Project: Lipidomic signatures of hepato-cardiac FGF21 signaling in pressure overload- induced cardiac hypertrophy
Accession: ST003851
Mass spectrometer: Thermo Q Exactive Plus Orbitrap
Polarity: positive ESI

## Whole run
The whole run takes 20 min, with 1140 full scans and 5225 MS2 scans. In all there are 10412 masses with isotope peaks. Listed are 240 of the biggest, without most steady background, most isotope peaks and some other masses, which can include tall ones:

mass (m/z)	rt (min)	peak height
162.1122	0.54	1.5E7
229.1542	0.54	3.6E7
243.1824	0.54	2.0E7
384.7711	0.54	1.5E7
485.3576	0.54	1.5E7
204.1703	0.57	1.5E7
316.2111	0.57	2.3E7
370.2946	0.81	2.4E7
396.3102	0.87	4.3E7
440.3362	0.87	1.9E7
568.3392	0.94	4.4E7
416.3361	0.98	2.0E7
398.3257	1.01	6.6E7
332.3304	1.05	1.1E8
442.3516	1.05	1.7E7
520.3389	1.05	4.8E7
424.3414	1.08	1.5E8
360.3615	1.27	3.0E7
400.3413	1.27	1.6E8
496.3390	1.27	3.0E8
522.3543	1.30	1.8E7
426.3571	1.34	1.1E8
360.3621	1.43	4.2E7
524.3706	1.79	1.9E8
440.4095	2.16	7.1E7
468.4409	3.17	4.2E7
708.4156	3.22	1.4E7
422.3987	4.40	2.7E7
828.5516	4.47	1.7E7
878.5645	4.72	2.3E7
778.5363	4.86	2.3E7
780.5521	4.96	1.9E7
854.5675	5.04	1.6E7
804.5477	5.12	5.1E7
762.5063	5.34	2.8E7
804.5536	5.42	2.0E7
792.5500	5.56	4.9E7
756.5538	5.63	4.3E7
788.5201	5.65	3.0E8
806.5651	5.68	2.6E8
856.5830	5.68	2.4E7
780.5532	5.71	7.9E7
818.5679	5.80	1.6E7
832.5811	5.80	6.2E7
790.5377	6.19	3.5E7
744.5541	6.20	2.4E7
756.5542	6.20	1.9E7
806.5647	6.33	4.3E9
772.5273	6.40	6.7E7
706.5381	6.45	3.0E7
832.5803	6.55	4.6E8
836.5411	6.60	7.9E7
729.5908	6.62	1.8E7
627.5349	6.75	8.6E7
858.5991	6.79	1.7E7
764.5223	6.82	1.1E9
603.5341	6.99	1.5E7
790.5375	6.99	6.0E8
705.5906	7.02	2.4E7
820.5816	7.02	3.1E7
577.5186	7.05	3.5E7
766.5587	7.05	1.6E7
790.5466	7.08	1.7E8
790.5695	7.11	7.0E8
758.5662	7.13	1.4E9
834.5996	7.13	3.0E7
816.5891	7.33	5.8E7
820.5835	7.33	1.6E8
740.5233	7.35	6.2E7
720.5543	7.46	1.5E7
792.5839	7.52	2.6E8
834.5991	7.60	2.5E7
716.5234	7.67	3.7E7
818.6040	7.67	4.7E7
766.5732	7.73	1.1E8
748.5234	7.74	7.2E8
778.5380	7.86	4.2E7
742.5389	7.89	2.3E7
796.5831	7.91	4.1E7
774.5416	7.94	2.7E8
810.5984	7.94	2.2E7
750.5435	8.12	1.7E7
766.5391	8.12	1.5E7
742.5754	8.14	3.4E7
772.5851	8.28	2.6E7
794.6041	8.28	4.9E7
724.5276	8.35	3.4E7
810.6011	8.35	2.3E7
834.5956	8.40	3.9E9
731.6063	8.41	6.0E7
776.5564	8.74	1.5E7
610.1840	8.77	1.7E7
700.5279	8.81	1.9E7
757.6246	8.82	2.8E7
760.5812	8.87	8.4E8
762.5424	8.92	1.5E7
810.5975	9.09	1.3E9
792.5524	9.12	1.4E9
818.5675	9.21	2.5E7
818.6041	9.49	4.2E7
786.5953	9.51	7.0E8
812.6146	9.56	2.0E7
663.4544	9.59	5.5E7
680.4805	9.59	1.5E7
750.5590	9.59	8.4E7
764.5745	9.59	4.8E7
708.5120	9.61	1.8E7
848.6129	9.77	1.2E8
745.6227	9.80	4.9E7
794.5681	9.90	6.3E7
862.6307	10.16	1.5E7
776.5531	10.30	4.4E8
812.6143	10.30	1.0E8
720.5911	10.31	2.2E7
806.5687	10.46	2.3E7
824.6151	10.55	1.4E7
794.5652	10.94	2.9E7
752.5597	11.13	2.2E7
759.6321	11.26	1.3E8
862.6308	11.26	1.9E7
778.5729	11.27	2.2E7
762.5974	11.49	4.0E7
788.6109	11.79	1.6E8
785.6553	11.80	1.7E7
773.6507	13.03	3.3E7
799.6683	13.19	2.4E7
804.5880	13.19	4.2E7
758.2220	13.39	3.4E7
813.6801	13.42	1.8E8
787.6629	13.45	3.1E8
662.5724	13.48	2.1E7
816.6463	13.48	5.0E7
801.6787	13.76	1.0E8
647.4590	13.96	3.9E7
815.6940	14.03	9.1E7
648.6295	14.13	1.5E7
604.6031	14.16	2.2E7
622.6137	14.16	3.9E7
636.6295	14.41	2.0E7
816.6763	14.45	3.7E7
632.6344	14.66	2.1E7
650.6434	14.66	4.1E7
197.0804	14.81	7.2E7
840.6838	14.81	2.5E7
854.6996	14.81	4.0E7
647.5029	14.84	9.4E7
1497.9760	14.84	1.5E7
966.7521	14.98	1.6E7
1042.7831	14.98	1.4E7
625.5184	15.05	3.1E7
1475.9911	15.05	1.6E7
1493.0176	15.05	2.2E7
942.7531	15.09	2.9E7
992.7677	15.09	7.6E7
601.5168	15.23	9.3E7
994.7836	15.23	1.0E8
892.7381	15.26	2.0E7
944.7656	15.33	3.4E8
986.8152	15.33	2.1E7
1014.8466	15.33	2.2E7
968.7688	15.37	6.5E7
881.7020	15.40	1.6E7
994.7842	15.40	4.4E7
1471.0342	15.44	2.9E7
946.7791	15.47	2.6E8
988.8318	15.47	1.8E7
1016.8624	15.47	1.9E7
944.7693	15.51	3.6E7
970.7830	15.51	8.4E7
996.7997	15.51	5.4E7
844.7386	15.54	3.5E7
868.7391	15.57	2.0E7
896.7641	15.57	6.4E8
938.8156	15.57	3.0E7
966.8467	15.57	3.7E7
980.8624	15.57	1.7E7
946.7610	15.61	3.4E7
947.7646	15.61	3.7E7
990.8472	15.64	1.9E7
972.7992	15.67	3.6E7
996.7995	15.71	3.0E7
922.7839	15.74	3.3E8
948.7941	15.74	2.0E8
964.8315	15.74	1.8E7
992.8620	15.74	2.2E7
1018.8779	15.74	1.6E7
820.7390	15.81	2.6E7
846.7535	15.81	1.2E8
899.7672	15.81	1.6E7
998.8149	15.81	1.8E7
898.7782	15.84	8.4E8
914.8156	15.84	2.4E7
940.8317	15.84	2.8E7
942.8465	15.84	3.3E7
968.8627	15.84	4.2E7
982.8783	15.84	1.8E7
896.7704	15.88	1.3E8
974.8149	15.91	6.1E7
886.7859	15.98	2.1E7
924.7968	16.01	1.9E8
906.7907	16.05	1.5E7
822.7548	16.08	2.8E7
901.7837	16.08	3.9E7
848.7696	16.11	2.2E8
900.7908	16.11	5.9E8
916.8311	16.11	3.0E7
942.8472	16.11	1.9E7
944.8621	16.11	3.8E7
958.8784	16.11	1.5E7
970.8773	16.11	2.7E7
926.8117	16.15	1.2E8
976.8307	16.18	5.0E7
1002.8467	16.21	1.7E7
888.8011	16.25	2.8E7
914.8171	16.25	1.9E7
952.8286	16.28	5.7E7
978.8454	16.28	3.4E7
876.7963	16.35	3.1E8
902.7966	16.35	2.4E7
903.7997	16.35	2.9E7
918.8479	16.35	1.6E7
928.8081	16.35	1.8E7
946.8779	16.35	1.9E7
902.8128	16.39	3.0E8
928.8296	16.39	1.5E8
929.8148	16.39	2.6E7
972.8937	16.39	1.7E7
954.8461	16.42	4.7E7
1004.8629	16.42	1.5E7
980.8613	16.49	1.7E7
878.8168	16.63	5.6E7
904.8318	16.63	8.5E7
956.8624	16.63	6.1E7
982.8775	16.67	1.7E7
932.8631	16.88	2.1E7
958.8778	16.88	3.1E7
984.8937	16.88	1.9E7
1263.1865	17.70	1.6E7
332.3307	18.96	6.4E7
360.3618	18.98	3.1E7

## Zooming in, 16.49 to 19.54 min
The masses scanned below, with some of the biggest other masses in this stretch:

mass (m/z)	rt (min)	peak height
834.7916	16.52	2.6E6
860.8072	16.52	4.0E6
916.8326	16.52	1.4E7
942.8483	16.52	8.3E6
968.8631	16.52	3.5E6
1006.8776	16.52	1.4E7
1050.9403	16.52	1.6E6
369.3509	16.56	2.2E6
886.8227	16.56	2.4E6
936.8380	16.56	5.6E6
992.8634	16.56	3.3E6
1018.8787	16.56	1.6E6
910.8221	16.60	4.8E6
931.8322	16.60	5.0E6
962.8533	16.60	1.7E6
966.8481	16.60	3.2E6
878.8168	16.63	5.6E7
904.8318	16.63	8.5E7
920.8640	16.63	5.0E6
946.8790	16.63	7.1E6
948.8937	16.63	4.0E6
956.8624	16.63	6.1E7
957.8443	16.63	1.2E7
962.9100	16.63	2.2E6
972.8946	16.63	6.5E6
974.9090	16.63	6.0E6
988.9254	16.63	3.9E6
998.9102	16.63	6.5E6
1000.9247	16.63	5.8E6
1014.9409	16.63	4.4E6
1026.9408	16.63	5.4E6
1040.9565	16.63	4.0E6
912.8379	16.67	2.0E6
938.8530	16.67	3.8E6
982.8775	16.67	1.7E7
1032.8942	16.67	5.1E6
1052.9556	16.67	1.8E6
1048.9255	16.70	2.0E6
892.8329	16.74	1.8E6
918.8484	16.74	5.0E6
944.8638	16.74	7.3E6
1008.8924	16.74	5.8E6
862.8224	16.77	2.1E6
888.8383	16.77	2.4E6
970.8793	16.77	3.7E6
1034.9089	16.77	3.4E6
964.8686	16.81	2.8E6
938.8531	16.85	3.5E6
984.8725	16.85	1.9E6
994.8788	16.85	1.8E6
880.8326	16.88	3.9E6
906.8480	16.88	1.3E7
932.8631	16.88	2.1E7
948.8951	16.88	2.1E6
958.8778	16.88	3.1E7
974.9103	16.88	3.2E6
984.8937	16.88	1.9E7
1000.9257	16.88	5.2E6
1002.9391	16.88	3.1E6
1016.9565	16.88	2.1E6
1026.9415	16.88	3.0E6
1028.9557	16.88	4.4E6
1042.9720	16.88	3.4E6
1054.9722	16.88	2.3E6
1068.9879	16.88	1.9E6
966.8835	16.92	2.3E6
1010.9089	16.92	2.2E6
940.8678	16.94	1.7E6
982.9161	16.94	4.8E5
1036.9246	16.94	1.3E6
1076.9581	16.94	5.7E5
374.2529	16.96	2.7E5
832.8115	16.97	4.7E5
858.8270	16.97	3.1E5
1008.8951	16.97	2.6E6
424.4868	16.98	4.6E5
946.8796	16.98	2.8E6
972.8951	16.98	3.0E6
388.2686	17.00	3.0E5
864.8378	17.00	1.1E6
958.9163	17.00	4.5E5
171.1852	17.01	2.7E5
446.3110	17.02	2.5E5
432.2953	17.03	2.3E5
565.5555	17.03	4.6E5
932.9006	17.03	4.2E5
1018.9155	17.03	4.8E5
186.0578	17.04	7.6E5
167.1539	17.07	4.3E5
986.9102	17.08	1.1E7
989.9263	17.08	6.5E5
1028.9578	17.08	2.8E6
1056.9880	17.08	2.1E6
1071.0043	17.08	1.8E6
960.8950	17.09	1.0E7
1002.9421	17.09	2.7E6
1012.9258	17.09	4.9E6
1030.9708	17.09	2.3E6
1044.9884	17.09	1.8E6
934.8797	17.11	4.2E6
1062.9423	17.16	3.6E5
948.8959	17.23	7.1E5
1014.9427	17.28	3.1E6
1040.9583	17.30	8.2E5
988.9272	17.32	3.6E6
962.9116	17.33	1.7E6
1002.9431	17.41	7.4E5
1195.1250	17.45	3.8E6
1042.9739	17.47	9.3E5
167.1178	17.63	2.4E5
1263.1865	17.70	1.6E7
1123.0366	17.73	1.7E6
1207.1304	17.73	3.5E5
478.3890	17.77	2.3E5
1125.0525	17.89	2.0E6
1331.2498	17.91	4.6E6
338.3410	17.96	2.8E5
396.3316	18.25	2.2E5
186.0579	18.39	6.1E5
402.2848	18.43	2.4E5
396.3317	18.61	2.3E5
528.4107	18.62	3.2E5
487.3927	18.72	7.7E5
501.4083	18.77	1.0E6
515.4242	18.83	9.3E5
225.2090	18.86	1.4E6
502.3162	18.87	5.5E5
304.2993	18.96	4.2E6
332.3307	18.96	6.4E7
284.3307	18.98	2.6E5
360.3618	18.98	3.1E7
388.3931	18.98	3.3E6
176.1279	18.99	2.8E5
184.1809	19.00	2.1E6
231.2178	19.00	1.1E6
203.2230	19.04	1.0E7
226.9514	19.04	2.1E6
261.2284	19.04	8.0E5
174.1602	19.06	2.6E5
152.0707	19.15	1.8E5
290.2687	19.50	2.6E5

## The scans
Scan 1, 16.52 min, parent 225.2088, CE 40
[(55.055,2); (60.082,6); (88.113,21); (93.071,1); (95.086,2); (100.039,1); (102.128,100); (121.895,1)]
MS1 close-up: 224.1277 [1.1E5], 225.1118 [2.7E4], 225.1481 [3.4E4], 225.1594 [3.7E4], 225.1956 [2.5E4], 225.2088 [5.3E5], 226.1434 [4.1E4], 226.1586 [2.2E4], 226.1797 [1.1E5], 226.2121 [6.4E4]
Fragments with one fitting formula: 102.128 C6H16N+, 88.113 C5H14N+, 60.082 C3H10N+.

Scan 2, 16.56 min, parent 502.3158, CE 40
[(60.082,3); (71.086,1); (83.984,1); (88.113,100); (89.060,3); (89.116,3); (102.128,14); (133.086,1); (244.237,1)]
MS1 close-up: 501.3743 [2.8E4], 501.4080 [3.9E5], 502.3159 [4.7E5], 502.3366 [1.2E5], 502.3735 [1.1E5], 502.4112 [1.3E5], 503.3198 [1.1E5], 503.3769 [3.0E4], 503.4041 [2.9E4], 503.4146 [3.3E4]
Ion formula probably C29H44NO6+. This spectrum alone may not be enough to confirm it. Confidence 0.68.

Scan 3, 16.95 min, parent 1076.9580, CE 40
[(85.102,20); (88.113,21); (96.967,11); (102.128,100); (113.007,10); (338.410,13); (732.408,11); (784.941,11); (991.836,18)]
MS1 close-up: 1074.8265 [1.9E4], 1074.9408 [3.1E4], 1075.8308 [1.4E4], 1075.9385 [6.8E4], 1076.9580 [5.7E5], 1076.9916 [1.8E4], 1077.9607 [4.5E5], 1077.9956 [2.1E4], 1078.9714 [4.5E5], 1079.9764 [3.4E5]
Fragments with one fitting formula: 102.128 C6H16N+, 88.113 C5H14N+, 85.102 C6H13+.

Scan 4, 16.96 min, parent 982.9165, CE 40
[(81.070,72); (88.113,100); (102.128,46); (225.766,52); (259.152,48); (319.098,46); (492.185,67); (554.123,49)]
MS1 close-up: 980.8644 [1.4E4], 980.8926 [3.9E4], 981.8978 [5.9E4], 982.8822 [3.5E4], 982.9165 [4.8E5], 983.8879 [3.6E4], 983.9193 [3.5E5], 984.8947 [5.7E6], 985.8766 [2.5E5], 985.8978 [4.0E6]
Ion formula probably C64H120NO5+. This ion alone may not settle the call.

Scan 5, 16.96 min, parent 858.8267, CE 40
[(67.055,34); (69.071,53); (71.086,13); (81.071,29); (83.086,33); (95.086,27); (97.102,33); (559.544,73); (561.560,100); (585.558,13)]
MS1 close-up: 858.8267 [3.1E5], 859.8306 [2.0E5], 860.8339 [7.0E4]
Fragments with one fitting formula: 97.102 C7H13+, 95.086 C7H11+, 83.086 C6H11+, 81.071 C6H9+, 71.086 C5H11+, 69.071 C5H9+, 67.055 C5H7+.

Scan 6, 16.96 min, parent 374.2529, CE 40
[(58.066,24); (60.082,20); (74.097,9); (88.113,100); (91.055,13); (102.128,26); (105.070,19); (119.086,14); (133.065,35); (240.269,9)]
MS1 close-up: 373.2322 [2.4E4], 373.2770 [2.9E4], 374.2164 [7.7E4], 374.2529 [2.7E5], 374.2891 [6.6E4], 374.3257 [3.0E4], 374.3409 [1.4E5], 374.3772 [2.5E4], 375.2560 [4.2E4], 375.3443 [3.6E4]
Ion formula probably C19H36NO6+. Confidence 0.73. The spectrum may be mixed.
Peak assignments: 240.269 C16H34N+; 133.065 C9H9O+; 119.086 C9H11+; 105.070 C8H9+; 102.128 C6H16N+; 91.055 C7H7+; 88.113 C5H14N+; 74.097 C4H12N+; 60.082 C3H10N+; 58.066 C3H8N+

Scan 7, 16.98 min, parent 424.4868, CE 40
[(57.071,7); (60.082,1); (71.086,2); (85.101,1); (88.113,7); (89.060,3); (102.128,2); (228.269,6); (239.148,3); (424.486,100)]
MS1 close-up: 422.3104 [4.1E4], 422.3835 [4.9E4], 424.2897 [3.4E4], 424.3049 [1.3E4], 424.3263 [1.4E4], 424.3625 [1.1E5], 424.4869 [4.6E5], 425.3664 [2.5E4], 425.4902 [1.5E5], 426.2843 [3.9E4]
Fragments with one fitting formula: 102.128 C6H16N+, 89.060 C4H9O2+, 88.113 C5H14N+, 85.101 C6H13+, 71.086 C5H11+, 60.082 C3H10N+, 57.071 C4H9+. Possible markers: 89.060 (polyethylene glycol unit).

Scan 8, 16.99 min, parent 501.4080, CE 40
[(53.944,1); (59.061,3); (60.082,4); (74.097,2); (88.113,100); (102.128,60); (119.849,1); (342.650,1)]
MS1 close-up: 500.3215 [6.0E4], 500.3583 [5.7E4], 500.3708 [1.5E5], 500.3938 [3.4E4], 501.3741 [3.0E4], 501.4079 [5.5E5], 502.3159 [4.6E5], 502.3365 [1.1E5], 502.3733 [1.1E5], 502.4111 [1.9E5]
Ion formula probably C24H57N2O8+. This ion alone may not settle the call. Confidence 0.52.
Peak assignments: 102.128 C6H16N+; 88.113 C5H14N+

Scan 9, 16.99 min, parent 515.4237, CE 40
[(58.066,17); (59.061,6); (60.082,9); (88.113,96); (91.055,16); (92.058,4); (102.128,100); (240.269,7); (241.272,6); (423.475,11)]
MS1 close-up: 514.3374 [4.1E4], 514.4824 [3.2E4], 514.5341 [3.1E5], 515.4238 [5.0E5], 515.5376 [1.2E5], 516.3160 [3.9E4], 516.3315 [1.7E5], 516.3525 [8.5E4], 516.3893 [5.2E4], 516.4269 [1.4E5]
Fragments with one fitting formula: 102.128 C6H16N+, 91.055 C7H7+, 88.113 C5H14N+, 60.082 C3H10N+, 59.061 C2H7N2+, 58.066 C3H8N+. Possible markers: 91.055 (benzyl or tropylium). Formula candidates: C29H59N2O3S+, score 0.39.

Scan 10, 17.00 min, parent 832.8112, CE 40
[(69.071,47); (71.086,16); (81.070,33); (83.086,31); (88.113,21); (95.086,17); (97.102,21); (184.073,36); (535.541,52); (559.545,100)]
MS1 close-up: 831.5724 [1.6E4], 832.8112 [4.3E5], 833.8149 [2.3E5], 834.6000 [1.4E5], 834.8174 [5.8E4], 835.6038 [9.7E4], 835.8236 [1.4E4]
Fragments with one fitting formula: 97.102 C7H13+, 95.086 C7H11+, 88.113 C5H14N+, 83.086 C6H11+, 81.070 C6H9+, 71.086 C5H11+, 69.071 C5H9+.

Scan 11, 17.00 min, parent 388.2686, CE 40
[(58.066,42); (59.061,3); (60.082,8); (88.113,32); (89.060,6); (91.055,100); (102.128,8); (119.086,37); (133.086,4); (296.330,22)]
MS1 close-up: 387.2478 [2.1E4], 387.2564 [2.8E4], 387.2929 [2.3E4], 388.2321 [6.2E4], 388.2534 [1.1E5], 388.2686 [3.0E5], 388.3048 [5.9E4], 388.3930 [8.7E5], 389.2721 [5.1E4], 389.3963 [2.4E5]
Formula candidates: C20H38NO6+, score 0.79. If C20H38NO6+: peaks explained: 119.086 C9H11+, 102.128 C6H16N+, 91.055 C7H7+, 89.060 C4H9O2+, 88.113 C5H14N+, 60.082 C3H10N+, 58.066 C3H8N+. The spectrum may be mixed.

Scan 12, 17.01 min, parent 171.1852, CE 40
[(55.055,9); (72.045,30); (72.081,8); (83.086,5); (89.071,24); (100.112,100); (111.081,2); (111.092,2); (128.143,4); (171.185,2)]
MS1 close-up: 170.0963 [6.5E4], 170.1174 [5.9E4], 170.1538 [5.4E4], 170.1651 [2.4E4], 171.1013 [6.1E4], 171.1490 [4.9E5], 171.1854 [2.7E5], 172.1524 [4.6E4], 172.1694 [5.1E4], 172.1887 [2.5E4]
Ion C10H23N2+, likely [M+H]+ of C10H22N2; structure open. Confidence 0.88. The spectrum may be mixed.
Peak assignments: 171.185 C10H23N2+ (precursor); 100.112 C6H14N+; 83.086 C6H11+; 72.081 C4H10N+; 55.055 C4H7+

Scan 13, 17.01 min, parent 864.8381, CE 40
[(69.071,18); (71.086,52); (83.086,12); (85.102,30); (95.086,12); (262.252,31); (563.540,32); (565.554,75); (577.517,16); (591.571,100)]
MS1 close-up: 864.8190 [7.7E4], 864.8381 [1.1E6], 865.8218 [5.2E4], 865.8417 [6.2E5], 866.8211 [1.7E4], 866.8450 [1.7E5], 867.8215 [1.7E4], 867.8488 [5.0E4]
The ion is C55H110NO5+. Confidence 0.99. Class: Glycerolipids.
Peak assignments: 591.571 C39H75O3+; 565.554 C37H73O3+; 563.540 C37H71O3+; 262.252 C18H32N+; 95.086 C7H11+; 85.102 C6H13+; 83.086 C6H11+; 71.086 C5H11+; 69.071 C5H9+

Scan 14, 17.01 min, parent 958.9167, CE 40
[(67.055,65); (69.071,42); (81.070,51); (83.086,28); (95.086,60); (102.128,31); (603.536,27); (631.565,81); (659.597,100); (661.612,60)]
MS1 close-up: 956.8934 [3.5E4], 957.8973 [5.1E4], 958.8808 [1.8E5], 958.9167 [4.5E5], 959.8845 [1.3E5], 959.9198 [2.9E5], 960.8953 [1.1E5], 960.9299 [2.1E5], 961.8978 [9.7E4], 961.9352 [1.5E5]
Fragments with one fitting formula: 102.128 C6H16N+, 95.086 C7H11+, 83.086 C6H11+, 81.070 C6H9+, 69.071 C5H9+, 67.055 C5H7+.

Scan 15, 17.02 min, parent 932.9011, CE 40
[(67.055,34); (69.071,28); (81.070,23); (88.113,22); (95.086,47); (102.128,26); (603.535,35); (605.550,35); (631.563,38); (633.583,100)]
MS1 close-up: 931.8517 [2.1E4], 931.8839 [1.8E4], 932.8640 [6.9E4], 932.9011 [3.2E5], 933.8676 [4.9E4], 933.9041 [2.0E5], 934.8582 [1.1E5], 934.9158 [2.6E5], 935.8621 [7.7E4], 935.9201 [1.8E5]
Ion formula probably C60H118NO5+. Confidence 0.62.
Peak assignments: 633.583 C41H77O4+; 605.550 C39H73O4+; 95.086 C7H11+; 81.070 C6H9+; 69.071 C5H9+; 67.055 C5H7+

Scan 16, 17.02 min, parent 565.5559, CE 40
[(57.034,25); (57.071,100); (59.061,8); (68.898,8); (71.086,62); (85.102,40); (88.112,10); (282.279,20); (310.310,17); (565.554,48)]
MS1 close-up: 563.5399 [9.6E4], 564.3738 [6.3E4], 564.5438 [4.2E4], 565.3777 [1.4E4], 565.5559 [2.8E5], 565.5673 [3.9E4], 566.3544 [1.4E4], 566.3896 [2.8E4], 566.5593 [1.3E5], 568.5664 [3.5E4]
Fragments with one fitting formula: 88.112 C5H14N+, 85.102 C6H13+, 71.086 C5H11+, 59.061 C2H7N2+, 57.071 C4H9+, 57.034 C3H5O+.

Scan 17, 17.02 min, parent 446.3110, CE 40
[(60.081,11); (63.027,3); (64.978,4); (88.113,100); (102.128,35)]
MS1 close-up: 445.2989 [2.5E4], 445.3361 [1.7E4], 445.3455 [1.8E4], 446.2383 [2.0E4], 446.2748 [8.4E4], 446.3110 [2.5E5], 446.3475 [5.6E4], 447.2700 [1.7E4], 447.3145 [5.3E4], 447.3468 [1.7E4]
Formula candidates: C23H44NO7+, score 0.78. If C23H44NO7+: fragments: 102.128 C6H16N+, 88.113 C5H14N+, 60.081 C3H10N+.

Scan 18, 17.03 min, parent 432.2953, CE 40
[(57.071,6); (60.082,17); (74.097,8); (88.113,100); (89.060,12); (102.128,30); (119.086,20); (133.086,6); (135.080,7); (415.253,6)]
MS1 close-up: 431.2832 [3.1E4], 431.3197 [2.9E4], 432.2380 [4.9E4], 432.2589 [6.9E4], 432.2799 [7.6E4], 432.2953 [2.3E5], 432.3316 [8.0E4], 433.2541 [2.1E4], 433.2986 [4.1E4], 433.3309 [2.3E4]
Formula candidates: C22H42NO7+, score 0.88. If C22H42NO7+: fragment formulas: 135.080 C9H11O+, 133.086 C6H13O3+, 119.086 C9H11+, 102.128 C6H16N+, 89.060 C4H9O2+, 88.113 C5H14N+, 74.097 C4H12N+, 60.082 C3H10N+, 57.071 C4H9+. The spectrum may be mixed.

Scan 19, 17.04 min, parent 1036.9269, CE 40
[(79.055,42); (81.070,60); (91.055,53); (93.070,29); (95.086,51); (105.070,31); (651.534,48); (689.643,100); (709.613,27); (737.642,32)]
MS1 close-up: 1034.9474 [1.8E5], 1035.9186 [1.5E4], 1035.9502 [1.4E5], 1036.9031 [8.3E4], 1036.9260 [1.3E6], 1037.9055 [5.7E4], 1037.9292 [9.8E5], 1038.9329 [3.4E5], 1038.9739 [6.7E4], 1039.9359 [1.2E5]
The ion is C67H122NO6+. Confidence 0.99. Class: Glycerolipids.
Peak assignments: 709.613 C47H81O4+; 689.643 C45H85O4+; 651.534 C43H71O4+; 105.070 C8H9+; 95.086 C7H11+; 93.070 C7H9+; 91.055 C7H7+; 81.070 C6H9+; 79.055 C6H7+

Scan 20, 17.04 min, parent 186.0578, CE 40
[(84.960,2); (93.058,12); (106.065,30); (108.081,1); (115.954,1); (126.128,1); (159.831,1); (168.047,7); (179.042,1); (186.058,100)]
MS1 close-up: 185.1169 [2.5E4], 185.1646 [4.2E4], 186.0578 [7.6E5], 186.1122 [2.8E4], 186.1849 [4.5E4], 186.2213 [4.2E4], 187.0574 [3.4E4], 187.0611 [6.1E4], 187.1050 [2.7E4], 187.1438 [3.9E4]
Ion formula probably C8H12NO2S+. Confidence 0.62.
Peak assignments: 186.058 C8H12NO2S+ (precursor); 106.065 C7H8N+; 93.058 C6H7N+•

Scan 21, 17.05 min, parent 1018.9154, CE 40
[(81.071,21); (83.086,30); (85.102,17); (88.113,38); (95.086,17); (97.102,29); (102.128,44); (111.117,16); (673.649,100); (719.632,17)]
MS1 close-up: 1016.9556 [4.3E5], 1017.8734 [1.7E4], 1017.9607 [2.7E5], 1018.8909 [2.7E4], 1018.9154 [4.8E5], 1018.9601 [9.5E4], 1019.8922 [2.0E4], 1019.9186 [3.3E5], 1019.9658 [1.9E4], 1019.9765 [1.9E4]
The ion is C67H120NO5+. This ion alone may not settle the call. Confidence 0.95.
Peak assignments: 719.632 C49H83O3+; 673.649 C45H85O3+; 111.117 C8H15+; 102.128 C6H16N+; 97.102 C7H13+; 95.086 C7H11+; 88.113 C5H14N+; 85.102 C6H13+; 83.086 C6H11+; 81.071 C6H9+

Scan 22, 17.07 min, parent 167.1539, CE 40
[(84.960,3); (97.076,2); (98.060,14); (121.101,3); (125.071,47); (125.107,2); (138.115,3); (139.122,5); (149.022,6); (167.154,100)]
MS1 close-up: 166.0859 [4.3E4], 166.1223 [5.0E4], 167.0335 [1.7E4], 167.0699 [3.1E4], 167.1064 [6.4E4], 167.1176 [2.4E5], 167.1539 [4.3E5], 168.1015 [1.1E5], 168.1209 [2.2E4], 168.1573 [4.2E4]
Ion formula probably C10H19N2+.

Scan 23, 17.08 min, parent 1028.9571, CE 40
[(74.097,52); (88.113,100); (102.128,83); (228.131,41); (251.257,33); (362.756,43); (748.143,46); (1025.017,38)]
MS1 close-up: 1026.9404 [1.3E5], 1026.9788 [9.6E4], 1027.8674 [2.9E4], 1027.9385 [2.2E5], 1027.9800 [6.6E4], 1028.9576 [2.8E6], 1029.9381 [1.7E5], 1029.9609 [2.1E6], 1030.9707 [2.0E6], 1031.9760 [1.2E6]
Ion formula probably C66H126NO6+. Confidence 0.72.

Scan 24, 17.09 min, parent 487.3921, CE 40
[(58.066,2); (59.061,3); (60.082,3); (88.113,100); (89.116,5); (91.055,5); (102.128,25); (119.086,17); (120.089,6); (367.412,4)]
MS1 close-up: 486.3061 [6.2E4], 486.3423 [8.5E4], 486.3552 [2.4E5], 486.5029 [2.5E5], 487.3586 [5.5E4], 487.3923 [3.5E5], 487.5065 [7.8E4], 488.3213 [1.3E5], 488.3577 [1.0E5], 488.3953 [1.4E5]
Fragments with one fitting formula: 119.086 C9H11+, 102.128 C6H16N+, 91.055 C7H7+, 88.113 C5H14N+. Formula candidates: C27H55N2O3S+, score 0.45.

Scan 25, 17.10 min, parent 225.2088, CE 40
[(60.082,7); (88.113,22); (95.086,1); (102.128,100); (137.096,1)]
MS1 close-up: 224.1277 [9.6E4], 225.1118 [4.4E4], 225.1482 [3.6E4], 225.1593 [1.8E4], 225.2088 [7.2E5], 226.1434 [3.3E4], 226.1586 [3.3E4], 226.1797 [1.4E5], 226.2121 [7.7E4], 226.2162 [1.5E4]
Fragments with one fitting formula: 102.128 C6H16N+, 88.113 C5H14N+, 60.082 C3H10N+.

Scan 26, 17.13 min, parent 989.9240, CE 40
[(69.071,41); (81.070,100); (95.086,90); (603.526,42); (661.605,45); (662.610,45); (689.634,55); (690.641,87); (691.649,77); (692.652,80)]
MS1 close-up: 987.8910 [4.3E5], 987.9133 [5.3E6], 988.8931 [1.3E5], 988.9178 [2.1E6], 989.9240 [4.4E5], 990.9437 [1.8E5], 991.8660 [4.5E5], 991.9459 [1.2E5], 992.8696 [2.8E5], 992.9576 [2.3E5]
The ion is C63H122NO6+. The selected precursor is its M+1 isotope peak. Confidence 0.93.

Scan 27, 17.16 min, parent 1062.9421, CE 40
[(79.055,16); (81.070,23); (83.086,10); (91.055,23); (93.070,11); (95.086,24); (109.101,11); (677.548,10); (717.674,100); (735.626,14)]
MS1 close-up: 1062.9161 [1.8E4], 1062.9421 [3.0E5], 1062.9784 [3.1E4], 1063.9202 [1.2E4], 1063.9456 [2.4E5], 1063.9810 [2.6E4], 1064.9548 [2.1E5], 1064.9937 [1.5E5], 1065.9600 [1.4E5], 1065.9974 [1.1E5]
Ion C69H124NO6+, likely [M+NH4]+ of C69H120O6; structure open. Confidence 0.95. Class: Glycerolipids.
Peak assignments: 717.674 C47H89O4+; 109.101 C8H13+; 95.086 C7H11+; 93.070 C7H9+; 91.055 C7H7+; 83.086 C6H11+; 81.070 C6H9+; 79.055 C6H7+

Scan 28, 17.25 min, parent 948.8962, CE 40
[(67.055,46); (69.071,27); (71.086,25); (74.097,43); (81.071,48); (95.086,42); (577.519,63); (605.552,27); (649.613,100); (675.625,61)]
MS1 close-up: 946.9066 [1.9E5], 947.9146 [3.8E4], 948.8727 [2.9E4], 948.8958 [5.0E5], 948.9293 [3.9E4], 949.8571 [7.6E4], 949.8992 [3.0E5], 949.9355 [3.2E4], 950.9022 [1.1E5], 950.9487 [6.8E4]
The ion is C60H118NO6+. Confidence 0.96. Class: Glycerolipids.
Peak assignments: 649.613 C42H81O4+; 605.552 C39H73O4+; 577.519 C37H69O4+; 95.086 C7H11+; 81.071 C6H9+; 71.086 C5H11+; 69.071 C5H9+; 67.055 C5H7+

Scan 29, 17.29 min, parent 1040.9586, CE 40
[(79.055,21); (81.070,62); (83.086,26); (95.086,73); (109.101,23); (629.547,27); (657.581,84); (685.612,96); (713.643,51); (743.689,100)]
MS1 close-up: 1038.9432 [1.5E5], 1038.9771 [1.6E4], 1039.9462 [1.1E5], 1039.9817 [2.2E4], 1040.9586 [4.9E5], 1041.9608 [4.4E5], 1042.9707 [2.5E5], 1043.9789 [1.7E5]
The ion is C67H126NO6+. Confidence 0.95. Class: Glycerolipids.
Peak assignments: 743.689 C49H91O4+; 713.643 C47H85O4+; 685.612 C45H81O4+; 657.581 C43H77O4+; 109.101 C8H13+; 95.086 C7H11+; 83.086 C6H11+; 81.070 C6H9+; 79.055 C6H7+

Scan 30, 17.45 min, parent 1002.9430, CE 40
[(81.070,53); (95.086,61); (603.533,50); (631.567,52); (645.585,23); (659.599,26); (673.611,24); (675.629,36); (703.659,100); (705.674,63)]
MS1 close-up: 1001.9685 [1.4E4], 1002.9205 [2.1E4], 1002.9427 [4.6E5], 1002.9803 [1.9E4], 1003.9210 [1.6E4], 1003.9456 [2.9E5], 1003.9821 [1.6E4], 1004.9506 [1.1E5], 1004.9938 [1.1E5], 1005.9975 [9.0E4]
The ion is C64H124NO6+. Confidence 0.99. Class: Glycerolipids.
Peak assignments: 705.674 C46H89O4+; 703.659 C46H87O4+; 675.629 C44H83O4+; 673.611 C44H81O4+; 659.599 C43H79O4+; 645.585 C42H77O4+; 631.567 C41H75O4+; 95.086 C7H11+; 81.070 C6H9+

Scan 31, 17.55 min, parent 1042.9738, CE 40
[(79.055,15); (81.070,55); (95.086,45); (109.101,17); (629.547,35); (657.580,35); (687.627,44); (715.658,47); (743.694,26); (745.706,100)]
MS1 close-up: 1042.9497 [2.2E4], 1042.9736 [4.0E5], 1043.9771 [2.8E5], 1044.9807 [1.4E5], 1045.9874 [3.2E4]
Ion formula probably C67H128NO6+.
Peak assignments: 745.706 C49H93O4+; 743.694 C49H91O4+; 687.627 C45H83O4+; 657.580 C43H77O4+; 109.101 C8H13+; 95.086 C7H11+; 81.070 C6H9+; 79.055 C6H7+

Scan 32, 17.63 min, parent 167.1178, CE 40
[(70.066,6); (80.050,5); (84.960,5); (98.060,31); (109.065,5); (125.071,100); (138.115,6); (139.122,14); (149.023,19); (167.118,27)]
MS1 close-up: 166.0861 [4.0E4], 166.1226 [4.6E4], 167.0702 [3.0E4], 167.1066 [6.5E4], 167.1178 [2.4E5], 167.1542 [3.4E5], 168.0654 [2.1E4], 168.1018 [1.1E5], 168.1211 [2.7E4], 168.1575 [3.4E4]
The ion is C9H15N2O+. Confidence 0.99.
Peak assignments: 167.118 C9H15N2O+ (precursor); 125.071 C6H9N2O+; 109.065 C7H9O+; 98.060 C5H8NO+; 80.050 C5H6N+; 70.066 C4H8N+

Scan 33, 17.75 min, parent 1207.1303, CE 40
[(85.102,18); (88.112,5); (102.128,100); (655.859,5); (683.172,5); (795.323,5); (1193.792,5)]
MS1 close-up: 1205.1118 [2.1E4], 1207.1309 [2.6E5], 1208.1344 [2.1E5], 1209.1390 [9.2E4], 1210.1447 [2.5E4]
Fragments with one fitting formula: 102.128 C6H16N+, 88.112 C5H14N+, 85.102 C6H13+.

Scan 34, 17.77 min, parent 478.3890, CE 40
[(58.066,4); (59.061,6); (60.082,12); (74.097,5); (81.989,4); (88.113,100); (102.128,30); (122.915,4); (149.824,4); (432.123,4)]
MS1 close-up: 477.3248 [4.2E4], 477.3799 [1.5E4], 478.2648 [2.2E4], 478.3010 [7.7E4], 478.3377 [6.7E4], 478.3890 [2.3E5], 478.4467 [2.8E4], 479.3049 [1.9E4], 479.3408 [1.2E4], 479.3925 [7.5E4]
The ion is C29H52NO4+. Confidence 0.97.
Peak assignments: 102.128 C6H16N+; 88.113 C5H14N+; 74.097 C4H12N+; 60.082 C3H10N+; 58.066 C3H8N+

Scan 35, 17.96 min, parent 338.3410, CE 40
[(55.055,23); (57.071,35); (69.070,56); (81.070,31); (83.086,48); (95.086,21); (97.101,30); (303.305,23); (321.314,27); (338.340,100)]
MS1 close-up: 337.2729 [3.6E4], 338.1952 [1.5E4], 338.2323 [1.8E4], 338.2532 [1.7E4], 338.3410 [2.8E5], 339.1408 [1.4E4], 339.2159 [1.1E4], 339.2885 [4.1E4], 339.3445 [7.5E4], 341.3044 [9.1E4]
Level 3: C22H43NO | [M+H]+ | FA 22:1 amide or isomer. Belongs to fatty acid amide.
Peak assignments: 338.340 C22H44NO+ (precursor); 303.305 C22H39+; 97.101 C7H13+; 95.086 C7H11+; 83.086 C6H11+; 81.070 C6H9+; 69.070 C5H9+; 57.071 C4H9+; 55.055 C4H7+

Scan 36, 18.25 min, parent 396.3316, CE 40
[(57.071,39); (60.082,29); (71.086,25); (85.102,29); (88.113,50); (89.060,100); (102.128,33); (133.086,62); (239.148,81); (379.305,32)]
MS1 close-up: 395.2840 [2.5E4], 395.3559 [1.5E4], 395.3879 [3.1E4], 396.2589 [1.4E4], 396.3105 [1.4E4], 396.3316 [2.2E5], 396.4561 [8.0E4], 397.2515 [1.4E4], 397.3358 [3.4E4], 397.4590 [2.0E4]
The ion is C20H46NO6+. Confidence 0.98. Class: Organooxygen compounds.
Peak assignments: 379.305 C20H43O6+; 133.086 C6H13O3+; 89.060 C4H9O2+; 85.102 C6H13+; 71.086 C5H11+; 57.071 C4H9+

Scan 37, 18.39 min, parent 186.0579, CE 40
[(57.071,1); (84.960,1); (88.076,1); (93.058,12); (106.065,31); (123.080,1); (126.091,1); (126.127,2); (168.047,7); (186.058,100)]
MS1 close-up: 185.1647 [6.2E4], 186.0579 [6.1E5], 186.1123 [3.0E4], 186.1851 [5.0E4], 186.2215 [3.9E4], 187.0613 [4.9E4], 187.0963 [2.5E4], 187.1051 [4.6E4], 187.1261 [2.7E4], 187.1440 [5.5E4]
Ion formula probably C8H12NO2S+. Confidence 0.62.
Peak assignments: 186.058 C8H12NO2S+ (precursor); 106.065 C7H8N+; 93.058 C6H7N+•

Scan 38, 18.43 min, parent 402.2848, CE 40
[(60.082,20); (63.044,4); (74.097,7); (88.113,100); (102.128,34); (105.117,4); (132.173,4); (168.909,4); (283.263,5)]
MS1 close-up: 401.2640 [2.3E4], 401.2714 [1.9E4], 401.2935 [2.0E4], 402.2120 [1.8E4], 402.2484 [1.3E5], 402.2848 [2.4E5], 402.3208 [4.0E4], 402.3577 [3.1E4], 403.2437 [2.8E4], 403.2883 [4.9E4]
Ion formula probably C21H40NO6+. Confidence 0.72.
Peak assignments: 283.263 C18H35O2+; 102.128 C6H16N+; 88.113 C5H14N+; 74.097 C4H12N+; 60.082 C3H10N+

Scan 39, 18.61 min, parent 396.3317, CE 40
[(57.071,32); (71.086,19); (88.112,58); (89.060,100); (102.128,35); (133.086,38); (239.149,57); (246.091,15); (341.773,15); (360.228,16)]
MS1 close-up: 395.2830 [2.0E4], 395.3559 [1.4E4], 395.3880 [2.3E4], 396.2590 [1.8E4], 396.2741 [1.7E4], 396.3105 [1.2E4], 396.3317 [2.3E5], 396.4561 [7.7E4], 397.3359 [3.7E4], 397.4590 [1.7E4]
The ion is C20H46NO6+. Confidence 0.98. Class: Organooxygen compounds.
Peak assignments: 239.149 C10H23O6+; 133.086 C6H13O3+; 89.060 C4H9O2+; 71.086 C5H11+; 57.071 C4H9+

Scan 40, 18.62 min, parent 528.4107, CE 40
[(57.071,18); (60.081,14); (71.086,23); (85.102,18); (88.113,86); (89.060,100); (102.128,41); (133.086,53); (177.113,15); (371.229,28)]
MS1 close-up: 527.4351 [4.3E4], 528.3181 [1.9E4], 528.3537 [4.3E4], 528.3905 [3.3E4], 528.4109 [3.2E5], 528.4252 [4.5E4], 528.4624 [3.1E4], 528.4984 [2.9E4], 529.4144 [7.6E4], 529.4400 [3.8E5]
The ion is C26H58NO9+. Confidence 0.92. Class: Organooxygen compounds.
Peak assignments: 371.229 C16H35O9+; 177.113 C8H17O4+; 133.086 C6H13O3+; 89.060 C4H9O2+; 85.102 C6H13+; 71.086 C5H11+; 57.071 C4H9+

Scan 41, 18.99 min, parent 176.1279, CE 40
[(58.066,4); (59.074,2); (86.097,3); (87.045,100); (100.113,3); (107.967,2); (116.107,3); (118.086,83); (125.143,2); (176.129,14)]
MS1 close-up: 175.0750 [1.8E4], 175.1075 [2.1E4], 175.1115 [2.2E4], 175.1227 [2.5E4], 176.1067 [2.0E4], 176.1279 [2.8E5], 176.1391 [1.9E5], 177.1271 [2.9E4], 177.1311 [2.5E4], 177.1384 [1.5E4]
The ion is C8H18NO3+. Confidence 0.96.
Candidates for C8H18NO3 [M]+, with the chance of each: 0.18 C[N+](C)(C)CC(=O)OCCCO (in silico); 0.82 none of these
Peak assignments: 176.129 C8H18NO3+ (precursor); 118.086 C5H12NO2+; 87.045 C4H7O2+; 58.066 C3H8N+

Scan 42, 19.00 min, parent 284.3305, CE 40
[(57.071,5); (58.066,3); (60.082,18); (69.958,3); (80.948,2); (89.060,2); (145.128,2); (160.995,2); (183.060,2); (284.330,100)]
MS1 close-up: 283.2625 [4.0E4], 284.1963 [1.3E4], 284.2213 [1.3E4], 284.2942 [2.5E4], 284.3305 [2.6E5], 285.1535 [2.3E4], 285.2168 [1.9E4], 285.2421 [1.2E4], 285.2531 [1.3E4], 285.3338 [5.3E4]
The ion is C19H42N+. Confidence 0.99. Class: Organonitrogen compounds.
Peak assignments: 284.330 C19H42N+ (precursor); 60.082 C3H10N+; 58.066 C3H8N+; 57.071 C4H9+

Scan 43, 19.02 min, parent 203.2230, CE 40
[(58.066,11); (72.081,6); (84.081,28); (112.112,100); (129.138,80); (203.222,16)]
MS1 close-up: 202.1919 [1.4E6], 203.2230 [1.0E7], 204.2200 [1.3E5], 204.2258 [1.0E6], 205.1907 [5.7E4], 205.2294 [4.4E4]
[M+H]+ of Spermine (C10H26N4); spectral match. NCCCNCCCCNCCCN. Class: Organic nitrogen compounds / Organonitrogen compounds.
Peak assignments: 203.222 C10H27N4+ (precursor); 129.138 C7H17N2+; 84.081 C5H10N+; 72.081 C4H10N+; 58.066 C3H8N+

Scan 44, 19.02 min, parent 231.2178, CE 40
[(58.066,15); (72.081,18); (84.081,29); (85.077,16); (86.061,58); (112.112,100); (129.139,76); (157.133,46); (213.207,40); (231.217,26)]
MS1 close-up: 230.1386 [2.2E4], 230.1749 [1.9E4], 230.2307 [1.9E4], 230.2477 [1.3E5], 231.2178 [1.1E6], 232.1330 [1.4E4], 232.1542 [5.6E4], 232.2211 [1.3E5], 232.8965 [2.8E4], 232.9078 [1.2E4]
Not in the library, but it fragments like N1-acetylspermine (CC(=O)NCCCNCCCCNCCCN) offset by -14.0157 = -CH2. Formula C11H26N4O, [M+H]+. Likely change: one CH2 fewer (demethylated form or lower homolog). The link is tentative.
Peak assignments: 231.217 C11H27N4O+ (precursor); 157.133 C8H17N2O+; 129.139 C7H17N2+; 112.112 C7H14N+; 86.061 C4H8NO+; 85.077 C4H9N2+; 84.081 C5H10N+; 72.081 C4H10N+; 58.066 C3H8N+

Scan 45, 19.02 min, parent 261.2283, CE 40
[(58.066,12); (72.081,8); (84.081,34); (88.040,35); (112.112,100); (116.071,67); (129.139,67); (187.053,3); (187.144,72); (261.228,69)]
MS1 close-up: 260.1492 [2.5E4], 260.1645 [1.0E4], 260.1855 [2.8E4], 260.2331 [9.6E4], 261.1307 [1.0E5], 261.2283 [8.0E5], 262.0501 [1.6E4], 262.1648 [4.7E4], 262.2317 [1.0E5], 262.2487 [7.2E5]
Ion C12H29N4O2+, likely [M+H]+ of C12H28N4O2; structure open. Confidence 0.98. Class: Carboxylic acids and derivatives.
Candidates for C12H28N4O2 [M+H]+, with the chance of each: 0.12 COC(=O)NCCCNCCCCNCCCN (in silico); 0.07 NCCCNCCCCNCCCNC(=O)CO (in silico); 0.81 none of these
Peak assignments: 261.228 C12H29N4O2+ (precursor); 129.139 C7H17N2+; 116.071 C5H10NO2+; 112.112 C7H14N+; 88.040 C3H6NO2+; 84.081 C5H10N+; 72.081 C4H10N+; 58.066 C3H8N+

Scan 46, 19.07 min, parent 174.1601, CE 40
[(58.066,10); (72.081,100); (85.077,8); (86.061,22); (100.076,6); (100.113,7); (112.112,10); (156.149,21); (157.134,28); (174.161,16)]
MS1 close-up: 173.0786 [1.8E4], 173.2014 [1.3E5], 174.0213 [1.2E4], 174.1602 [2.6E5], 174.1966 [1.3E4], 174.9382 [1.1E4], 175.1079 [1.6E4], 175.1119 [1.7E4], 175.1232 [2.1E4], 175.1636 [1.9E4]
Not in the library, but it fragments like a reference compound (CCCC(=O)NCCCCNCCCN) offset by -42.0470 = -C3H6. Likely C8H19N3O, observed as [M+H]+. The formula is firmer than the structure.
Peak assignments: 174.161 C8H20N3O+ (precursor); 157.134 C8H17N2O+; 112.112 C7H14N+; 100.076 C5H10NO+; 86.061 C4H8NO+; 72.081 C4H10N+; 58.066 C3H8N+

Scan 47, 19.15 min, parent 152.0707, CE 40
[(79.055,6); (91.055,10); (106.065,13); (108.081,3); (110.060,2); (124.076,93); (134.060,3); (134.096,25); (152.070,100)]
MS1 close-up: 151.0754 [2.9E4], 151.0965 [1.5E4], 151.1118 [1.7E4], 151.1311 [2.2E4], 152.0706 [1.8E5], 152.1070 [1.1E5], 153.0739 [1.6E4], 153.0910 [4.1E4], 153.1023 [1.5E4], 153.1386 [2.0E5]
Ion C8H10NO2+, likely [M+H]+ of C8H9NO2; structure open. Confidence 0.94. Class: Pyridines and derivatives.
Peak assignments: 152.070 C8H10NO2+ (precursor); 124.076 C7H10NO+; 106.065 C7H8N+; 91.055 C7H7+; 79.055 C6H7+

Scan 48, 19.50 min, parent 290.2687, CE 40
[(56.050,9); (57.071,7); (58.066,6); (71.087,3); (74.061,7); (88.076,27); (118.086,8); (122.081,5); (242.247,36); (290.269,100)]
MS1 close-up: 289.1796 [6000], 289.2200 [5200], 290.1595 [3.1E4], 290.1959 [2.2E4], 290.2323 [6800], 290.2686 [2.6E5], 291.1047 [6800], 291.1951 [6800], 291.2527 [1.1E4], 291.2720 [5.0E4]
The ion is C16H36NO3+. Confidence 0.99. Class: Organonitrogen compounds.
Peak assignments: 290.269 C16H36NO3+ (precursor); 242.247 C15H32NO+; 122.081 C4H12NO3+; 118.086 C5H12NO2+; 88.076 C4H10NO+; 74.061 C3H8NO+; 71.087 C5H11+; 58.066 C3H8N+; 57.071 C4H9+; 56.050 C3H6N+

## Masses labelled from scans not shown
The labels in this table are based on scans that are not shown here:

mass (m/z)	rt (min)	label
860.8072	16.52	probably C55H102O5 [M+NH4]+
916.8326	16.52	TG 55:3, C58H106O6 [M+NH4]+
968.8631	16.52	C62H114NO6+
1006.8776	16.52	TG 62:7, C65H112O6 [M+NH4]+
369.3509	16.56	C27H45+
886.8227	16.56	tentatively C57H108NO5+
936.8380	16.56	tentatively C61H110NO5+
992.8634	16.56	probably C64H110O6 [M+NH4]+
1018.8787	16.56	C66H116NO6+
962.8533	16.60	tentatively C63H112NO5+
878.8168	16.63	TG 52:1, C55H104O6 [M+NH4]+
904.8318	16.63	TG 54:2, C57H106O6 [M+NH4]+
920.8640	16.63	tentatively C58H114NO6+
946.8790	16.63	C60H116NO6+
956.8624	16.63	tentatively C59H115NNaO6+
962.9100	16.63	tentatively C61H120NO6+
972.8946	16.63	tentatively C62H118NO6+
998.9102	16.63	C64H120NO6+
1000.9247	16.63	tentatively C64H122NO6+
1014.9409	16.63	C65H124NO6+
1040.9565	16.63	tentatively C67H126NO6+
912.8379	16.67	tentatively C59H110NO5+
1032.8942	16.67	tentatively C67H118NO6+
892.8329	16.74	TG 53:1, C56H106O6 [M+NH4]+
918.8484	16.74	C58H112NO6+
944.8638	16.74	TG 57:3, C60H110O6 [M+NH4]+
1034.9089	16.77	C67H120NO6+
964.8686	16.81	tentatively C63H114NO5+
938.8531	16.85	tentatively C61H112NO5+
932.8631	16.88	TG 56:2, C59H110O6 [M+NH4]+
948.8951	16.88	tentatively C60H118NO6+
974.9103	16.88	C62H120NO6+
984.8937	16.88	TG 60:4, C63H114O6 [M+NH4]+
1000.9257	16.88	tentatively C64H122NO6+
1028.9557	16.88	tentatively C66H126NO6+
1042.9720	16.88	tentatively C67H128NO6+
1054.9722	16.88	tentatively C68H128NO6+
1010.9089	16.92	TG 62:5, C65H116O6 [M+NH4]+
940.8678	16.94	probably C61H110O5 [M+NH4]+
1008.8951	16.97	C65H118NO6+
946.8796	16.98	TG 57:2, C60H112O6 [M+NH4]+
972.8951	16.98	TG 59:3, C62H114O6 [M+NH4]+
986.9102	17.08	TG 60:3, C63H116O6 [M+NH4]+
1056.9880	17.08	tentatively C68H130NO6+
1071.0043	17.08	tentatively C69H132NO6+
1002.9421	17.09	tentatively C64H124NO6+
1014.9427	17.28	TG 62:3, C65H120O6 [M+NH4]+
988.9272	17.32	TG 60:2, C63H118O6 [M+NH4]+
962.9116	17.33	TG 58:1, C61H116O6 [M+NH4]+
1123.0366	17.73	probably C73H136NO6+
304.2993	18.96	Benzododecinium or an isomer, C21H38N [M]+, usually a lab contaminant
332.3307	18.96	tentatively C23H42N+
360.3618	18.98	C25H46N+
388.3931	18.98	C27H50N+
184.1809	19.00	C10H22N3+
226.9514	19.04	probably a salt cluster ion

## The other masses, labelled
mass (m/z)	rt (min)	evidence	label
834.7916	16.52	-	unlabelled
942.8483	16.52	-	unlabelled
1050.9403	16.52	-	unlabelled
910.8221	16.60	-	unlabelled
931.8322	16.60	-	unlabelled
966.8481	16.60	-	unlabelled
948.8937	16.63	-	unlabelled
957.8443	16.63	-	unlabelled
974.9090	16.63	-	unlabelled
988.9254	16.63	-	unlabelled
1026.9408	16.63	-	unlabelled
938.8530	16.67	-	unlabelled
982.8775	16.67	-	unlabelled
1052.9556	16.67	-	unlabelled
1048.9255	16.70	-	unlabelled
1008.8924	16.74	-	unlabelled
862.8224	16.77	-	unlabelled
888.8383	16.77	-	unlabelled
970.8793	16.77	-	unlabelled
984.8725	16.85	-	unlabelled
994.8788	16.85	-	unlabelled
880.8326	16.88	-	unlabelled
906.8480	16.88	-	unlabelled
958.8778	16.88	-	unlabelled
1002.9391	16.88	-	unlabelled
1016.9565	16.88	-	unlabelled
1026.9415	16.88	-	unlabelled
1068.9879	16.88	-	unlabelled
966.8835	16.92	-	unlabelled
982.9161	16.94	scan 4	tentatively C64H120NO5+
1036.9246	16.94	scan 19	C67H122NO6+
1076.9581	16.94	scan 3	unlabelled
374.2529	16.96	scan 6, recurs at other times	tentatively C19H36NO6+ (the spectrum may be mixed) (perhaps background, or a peak's tail)
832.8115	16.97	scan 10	unlabelled
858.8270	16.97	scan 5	unlabelled
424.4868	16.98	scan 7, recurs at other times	unlabelled (perhaps background, or a peak's tail)
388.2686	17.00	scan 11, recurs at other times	unlabelled (perhaps background, or a peak's tail)
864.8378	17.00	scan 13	C55H110NO5+
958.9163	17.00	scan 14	unlabelled
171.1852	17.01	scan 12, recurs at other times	probably C10H22N2 [M+H]+ (the spectrum may be mixed) (perhaps background, or a peak's tail)
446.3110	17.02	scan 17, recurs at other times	unlabelled (perhaps background, or a peak's tail)
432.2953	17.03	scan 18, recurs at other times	unlabelled (perhaps background, or a peak's tail)
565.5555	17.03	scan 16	unlabelled
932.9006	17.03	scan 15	tentatively C60H118NO5+
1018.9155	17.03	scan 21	probably C67H120NO5+
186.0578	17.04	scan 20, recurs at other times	tentatively C8H12NO2S+ (perhaps background, or a peak's tail)
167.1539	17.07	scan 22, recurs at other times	tentatively C10H19N2+ (perhaps background, or a peak's tail)
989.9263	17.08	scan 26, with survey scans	probably an isotope peak of 986.9102
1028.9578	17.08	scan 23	tentatively C66H126NO6+
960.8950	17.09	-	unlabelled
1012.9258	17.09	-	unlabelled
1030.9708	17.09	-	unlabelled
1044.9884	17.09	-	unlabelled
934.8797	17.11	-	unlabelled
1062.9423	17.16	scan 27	probably C69H120O6 [M+NH4]+
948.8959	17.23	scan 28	C60H118NO6+
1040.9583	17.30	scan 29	C67H126NO6+
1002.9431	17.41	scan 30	C64H124NO6+
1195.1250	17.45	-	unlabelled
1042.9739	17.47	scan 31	tentatively C67H128NO6+
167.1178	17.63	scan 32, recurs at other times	C9H15N2O+ (perhaps background, or a peak's tail)
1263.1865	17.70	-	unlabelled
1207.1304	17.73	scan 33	unlabelled
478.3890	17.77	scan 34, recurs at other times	C29H52NO4+ (perhaps background, or a peak's tail)
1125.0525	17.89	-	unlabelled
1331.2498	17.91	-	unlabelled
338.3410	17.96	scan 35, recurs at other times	tentatively FA 22:1 amide or an isomer, C22H43NO [M+H]+, usually a lab contaminant (perhaps background, or a peak's tail)
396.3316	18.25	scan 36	C20H46NO6+
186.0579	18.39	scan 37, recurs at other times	tentatively C8H12NO2S+ (perhaps background, or a peak's tail)
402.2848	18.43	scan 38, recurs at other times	tentatively C21H40NO6+ (perhaps background, or a peak's tail)
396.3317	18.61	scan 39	C20H46NO6+
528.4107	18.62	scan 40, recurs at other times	C26H58NO9+ (perhaps background, or a peak's tail)
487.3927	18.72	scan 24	unlabelled
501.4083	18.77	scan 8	tentatively C24H57N2O8+
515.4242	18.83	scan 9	unlabelled
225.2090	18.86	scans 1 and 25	unlabelled
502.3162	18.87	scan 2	tentatively C29H44NO6+
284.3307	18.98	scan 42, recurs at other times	C19H42N+ (perhaps background, or a peak's tail)
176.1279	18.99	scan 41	C8H18NO3+
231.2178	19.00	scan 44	probably C11H26N4O [M+H]+
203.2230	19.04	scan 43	putatively Spermine, C10H26N4 [M+H]+
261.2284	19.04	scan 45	probably C12H28N4O2 [M+H]+
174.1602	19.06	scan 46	probably C8H19N3O [M+H]+
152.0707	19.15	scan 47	probably C8H9NO2 [M+H]+
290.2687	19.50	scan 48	C16H36NO3+